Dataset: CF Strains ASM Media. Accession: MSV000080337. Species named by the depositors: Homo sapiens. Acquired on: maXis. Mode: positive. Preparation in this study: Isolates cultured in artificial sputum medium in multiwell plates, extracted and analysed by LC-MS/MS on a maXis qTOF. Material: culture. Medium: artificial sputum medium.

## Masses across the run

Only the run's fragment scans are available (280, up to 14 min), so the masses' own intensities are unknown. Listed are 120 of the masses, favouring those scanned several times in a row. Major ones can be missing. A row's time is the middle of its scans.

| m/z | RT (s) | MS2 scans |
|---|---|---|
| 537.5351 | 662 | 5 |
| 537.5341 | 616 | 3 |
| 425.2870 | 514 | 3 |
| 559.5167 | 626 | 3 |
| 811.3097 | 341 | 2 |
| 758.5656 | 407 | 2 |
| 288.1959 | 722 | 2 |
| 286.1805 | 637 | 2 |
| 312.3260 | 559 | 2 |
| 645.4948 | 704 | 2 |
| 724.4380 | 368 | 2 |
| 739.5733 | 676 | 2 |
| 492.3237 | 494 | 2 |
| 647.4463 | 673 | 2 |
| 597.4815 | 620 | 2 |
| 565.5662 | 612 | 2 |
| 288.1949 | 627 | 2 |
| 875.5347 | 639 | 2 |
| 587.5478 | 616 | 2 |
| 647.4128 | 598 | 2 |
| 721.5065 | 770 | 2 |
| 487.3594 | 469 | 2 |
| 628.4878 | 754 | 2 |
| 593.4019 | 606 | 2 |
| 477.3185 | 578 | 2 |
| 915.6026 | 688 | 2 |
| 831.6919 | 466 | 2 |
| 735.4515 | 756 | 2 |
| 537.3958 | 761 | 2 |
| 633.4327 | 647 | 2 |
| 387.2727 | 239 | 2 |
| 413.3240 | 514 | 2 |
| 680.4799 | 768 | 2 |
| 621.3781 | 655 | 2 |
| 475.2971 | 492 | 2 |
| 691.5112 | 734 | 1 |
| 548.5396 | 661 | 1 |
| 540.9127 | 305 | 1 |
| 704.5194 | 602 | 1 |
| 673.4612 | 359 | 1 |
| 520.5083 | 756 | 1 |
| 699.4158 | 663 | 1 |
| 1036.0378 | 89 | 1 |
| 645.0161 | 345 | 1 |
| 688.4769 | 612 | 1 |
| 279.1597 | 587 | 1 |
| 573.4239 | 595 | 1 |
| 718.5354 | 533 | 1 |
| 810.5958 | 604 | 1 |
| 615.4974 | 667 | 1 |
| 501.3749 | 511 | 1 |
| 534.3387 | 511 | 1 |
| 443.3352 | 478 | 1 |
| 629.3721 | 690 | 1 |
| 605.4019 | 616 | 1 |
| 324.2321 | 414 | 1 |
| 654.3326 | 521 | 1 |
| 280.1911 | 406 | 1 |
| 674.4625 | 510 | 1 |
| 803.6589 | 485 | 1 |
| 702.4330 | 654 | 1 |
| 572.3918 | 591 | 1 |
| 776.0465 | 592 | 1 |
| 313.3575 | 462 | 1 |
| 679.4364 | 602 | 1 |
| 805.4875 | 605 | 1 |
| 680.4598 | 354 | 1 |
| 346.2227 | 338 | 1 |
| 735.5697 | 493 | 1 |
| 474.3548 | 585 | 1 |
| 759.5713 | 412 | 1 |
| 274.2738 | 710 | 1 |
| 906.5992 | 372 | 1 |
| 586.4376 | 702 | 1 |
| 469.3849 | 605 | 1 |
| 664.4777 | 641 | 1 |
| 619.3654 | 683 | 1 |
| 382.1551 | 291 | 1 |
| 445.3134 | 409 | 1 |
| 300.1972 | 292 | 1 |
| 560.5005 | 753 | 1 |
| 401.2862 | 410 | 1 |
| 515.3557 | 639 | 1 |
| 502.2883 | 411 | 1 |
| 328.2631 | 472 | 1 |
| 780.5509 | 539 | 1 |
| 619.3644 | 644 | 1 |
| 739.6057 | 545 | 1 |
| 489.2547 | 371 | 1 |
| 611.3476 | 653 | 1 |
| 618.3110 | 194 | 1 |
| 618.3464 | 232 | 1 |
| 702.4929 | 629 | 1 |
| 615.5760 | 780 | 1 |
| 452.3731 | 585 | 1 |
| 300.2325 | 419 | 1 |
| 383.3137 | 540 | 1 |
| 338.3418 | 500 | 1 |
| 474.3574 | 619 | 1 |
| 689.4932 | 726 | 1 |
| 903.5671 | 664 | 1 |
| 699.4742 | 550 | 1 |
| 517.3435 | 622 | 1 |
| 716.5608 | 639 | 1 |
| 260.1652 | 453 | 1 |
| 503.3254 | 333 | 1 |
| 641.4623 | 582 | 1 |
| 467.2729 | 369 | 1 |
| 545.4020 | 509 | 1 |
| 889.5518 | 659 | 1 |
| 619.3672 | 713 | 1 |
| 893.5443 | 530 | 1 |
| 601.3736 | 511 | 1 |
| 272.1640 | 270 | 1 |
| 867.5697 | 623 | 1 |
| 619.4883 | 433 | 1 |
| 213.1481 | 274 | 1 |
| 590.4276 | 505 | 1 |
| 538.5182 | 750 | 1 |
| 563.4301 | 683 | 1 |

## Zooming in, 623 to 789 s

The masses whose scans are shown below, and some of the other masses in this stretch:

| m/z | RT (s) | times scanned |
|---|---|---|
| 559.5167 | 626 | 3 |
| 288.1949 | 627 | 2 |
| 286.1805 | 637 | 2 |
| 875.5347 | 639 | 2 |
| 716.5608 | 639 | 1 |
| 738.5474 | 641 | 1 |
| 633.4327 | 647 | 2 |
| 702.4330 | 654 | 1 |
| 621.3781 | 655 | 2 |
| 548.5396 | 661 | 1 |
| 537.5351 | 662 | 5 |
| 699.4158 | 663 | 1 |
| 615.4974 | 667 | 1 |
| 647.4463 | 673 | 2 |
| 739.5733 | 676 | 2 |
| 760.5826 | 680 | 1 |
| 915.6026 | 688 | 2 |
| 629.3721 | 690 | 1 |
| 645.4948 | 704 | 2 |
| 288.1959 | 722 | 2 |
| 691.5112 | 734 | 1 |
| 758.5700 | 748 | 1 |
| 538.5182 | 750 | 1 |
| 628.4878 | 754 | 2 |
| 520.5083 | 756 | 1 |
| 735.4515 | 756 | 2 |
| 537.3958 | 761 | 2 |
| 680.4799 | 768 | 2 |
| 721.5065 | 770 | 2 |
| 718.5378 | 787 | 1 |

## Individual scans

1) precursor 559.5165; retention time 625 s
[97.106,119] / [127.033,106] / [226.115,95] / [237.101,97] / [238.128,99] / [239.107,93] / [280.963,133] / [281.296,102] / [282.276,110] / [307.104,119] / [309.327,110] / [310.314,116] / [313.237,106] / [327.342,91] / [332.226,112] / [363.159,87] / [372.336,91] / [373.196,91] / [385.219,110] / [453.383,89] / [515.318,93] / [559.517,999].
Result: Tentative composition C34H68N2NaO2+. This ion alone may not settle the call.

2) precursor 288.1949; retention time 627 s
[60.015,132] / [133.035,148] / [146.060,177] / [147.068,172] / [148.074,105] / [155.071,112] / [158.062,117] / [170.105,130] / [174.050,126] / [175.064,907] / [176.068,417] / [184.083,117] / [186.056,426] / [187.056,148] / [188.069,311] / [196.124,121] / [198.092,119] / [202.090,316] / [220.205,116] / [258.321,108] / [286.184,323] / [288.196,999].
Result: The ion is C18H26NO2+. Some main peaks are unassigned, so the spectrum may be mixed.

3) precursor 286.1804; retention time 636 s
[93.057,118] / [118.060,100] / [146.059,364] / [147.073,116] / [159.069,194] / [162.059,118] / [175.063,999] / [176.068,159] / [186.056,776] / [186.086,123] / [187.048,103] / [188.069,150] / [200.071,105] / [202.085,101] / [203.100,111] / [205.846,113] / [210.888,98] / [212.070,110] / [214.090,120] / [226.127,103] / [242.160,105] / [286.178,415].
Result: Ion C18H24NO2+, likely [M+H]+ of C18H23NO2; structure open. Confidence 0.77.
Candidates for C18H23NO2 [M+H]+, with the chance of each: 0.14 1-hydroxy-2-(non-1-en-1-yl)quinolin-4-one, CCCCCCCC=Cc1cc(=O)c2ccccc2n1O | 0.04 1-hydroxy-2-[(E)-non-2-enyl]quinolin-4-one, CCCCCCC=CCc1cc(=O)c2ccccc2n1O | 0.82 none of these
Assigned peaks: 146.059 C9H8NO+ | 186.056 C11H8NO2+ | 188.069 C11H10NO2+ | 200.071 C12H10NO2+ | 202.085 C12H12NO2+ | 286.178 C18H24NO2+ precursor

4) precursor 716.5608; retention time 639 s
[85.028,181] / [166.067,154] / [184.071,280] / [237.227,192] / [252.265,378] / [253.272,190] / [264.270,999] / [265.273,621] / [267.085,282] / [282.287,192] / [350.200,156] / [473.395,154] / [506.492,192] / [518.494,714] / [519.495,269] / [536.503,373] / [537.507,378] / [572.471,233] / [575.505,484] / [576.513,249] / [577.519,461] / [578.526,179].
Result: Probably PC O-32:2, C40H78NO7P, as [M+H]+. Confidence 0.74.
Assigned peaks: 85.028 C4H5O2+ | 166.067 C12H8N+ | 264.270 C18H34N+ | 506.492 C33H64NO2+ | 518.494 C34H64NO2+ | 536.503 C34H66NO3+ | 537.507 C38H65O+ | 575.505 C37H67O4+ | 576.513 C33H71NO4P+ | 577.519 C37H69O4+ | 578.526 C33H73NO4P+

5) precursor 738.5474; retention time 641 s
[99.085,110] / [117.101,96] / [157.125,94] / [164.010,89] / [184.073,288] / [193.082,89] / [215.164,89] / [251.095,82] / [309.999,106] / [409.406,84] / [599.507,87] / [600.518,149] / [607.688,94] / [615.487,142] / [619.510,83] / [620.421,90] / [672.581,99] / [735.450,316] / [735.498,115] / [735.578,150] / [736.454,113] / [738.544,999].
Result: Elutes with scan 4, and together they fit one molecule, C40H78NO7P, as [M+H]+ there and [M+Na]+ here. Going by this scan only: [M+H]+ of PC O-34:5, C42H76NO7P (rule-based lipid annotation). Only the total of carbons and double bonds is known.
Assigned peaks: 164.010 C4H7NO4P+ | 184.073 C5H15NO4P+ | 215.164 C12H23O3+ | 409.406 C27H53O2+ | 599.507 C39H67O4+ | 619.510 C35H72O6P+ | 738.544 C42H77NO7P+ precursor

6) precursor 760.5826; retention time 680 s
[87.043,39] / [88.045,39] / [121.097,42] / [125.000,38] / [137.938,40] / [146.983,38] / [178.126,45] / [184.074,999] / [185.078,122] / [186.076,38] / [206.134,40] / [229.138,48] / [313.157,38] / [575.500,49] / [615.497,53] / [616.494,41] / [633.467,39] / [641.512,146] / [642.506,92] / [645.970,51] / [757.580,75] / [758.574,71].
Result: Lipid PC 34:1 (C42H82NO8P, [M+H]+); chains and positions are not fixed. Confidence 1.00.
Assigned peaks: 184.074 C5H15NO4P+ | 575.500 C37H67O4+ | 615.497 C39H67O5+

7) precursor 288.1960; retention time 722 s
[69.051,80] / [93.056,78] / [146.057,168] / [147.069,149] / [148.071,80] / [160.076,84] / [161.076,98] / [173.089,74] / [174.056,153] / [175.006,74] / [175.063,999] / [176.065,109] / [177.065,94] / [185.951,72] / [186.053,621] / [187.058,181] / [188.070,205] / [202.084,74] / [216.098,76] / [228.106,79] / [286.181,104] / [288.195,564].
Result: The ion is C18H26NO2+. Confidence 0.97. Likely class: Quinolines and derivatives.
Assigned peaks: 160.076 C10H10NO+ | 174.056 C10H8NO2+ | 188.070 C11H10NO2+ | 288.195 C18H26NO2+ precursor

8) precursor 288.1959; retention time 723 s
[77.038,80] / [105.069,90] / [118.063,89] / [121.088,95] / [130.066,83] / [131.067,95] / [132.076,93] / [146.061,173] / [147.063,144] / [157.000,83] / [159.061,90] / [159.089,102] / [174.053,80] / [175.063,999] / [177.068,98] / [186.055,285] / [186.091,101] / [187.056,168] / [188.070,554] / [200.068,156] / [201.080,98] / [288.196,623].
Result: The ion is C18H26NO2+. Confidence 0.97.
Assigned peaks: 77.038 C6H5+ | 105.069 C8H9+ | 130.066 C9H8N+ | 146.061 C9H8NO+ | 186.091 C12H12NO+ | 188.070 C11H10NO2+ | 288.196 C18H26NO2+ precursor

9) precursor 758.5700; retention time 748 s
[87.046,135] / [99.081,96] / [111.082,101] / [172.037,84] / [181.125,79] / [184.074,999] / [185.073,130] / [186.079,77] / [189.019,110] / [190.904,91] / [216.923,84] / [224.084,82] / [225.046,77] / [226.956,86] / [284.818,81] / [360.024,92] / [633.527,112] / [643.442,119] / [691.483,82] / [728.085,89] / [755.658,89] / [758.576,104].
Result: PC 34:2, C42H80NO8P, [M+H]+; phosphatidylcholine by its class-specific fragments.
Assigned peaks: 99.081 C6H11O+ | 172.037 C3H11NO5P+ | 184.074 C5H15NO4P+ | 758.576 C42H81NO8P+ precursor

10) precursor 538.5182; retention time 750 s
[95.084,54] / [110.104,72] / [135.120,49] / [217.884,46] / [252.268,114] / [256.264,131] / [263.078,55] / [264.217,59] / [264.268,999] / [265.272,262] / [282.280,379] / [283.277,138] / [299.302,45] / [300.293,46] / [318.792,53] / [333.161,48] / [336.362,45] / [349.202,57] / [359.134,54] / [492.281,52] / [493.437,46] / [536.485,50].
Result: Fragments are those of a ceramide. Mass fits Cer 18:1;O2/16:0, C34H67NO3, as [M+H]+.
Assigned peaks: 252.268 C17H34N+ | 256.264 C16H34NO+ | 264.268 C18H34N+ | 282.280 C18H36NO+ | 336.362 C23H46N+

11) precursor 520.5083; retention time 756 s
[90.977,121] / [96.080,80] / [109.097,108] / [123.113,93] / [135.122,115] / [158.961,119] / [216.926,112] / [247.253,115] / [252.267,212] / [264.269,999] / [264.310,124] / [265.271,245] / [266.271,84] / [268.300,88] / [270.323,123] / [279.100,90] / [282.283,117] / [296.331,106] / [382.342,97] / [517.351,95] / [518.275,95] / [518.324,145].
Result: [M+H-H2O]+ of Cer 18:1;O2/16:0, C34H67NO3 (rule-based lipid annotation). Double-bond positions are not determined.
Assigned peaks: 96.080 C6H10N+ | 252.267 C17H34N+ | 264.269 C18H34N+ | 268.300 C18H38N+ | 296.331 C20H42N+

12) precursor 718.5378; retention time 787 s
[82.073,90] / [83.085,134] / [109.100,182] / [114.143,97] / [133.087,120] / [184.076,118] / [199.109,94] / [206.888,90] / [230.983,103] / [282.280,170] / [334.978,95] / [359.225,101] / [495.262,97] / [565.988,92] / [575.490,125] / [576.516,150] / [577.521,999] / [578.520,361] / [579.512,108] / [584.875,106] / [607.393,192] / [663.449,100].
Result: The ion is C39H77NO8P+. Confidence 0.98.
Assigned peaks: 83.085 C6H11+ | 109.100 C8H13+ | 184.076 C12H10NO+ | 199.109 C7H20O4P+ | 282.280 C18H36NO+ | 577.521 C37H69O4+ | 579.512 C33H72O5P+

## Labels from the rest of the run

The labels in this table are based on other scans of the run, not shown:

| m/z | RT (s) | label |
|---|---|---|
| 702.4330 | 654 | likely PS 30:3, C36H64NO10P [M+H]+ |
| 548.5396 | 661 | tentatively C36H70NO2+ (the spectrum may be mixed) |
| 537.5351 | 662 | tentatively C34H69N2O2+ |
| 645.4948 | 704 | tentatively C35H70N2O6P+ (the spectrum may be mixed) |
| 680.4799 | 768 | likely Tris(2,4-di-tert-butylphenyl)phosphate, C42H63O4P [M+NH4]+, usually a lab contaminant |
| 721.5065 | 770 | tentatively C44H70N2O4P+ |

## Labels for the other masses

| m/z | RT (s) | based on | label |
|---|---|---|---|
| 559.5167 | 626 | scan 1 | tentatively C34H68N2NaO2+ |
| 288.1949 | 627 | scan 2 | probably C18H26NO2+ (the spectrum may be mixed) |
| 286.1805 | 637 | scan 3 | probably C18H23NO2 [M+H]+ |
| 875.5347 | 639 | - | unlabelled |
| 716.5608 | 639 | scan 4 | likely PC O-32:2, C40H78NO7P [M+H]+ |
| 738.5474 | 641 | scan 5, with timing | PC O-34:5, C42H76NO7P [M+H]+, though it may just be [M+Na]+ of the molecule that gives 716.5608 (likely PC O-32:2) |
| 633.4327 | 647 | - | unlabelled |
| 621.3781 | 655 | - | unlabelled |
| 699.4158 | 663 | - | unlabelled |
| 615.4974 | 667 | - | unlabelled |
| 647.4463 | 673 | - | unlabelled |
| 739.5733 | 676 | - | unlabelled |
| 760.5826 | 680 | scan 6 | PC 34:1, C42H82NO8P [M+H]+ |
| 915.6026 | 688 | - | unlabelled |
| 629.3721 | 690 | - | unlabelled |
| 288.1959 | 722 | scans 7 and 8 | C18H26NO2+ |
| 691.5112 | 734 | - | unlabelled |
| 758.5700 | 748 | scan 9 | PC 34:2, C42H80NO8P [M+H]+ |
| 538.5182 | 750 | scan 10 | Cer 18:1;O2/16:0, C34H67NO3 [M+H]+ |
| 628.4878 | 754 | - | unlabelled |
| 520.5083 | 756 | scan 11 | Cer 18:1;O2/16:0, C34H67NO3 [M+H-H2O]+ |
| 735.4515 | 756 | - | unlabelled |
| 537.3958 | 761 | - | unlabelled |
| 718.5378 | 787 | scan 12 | C39H77NO8P+ |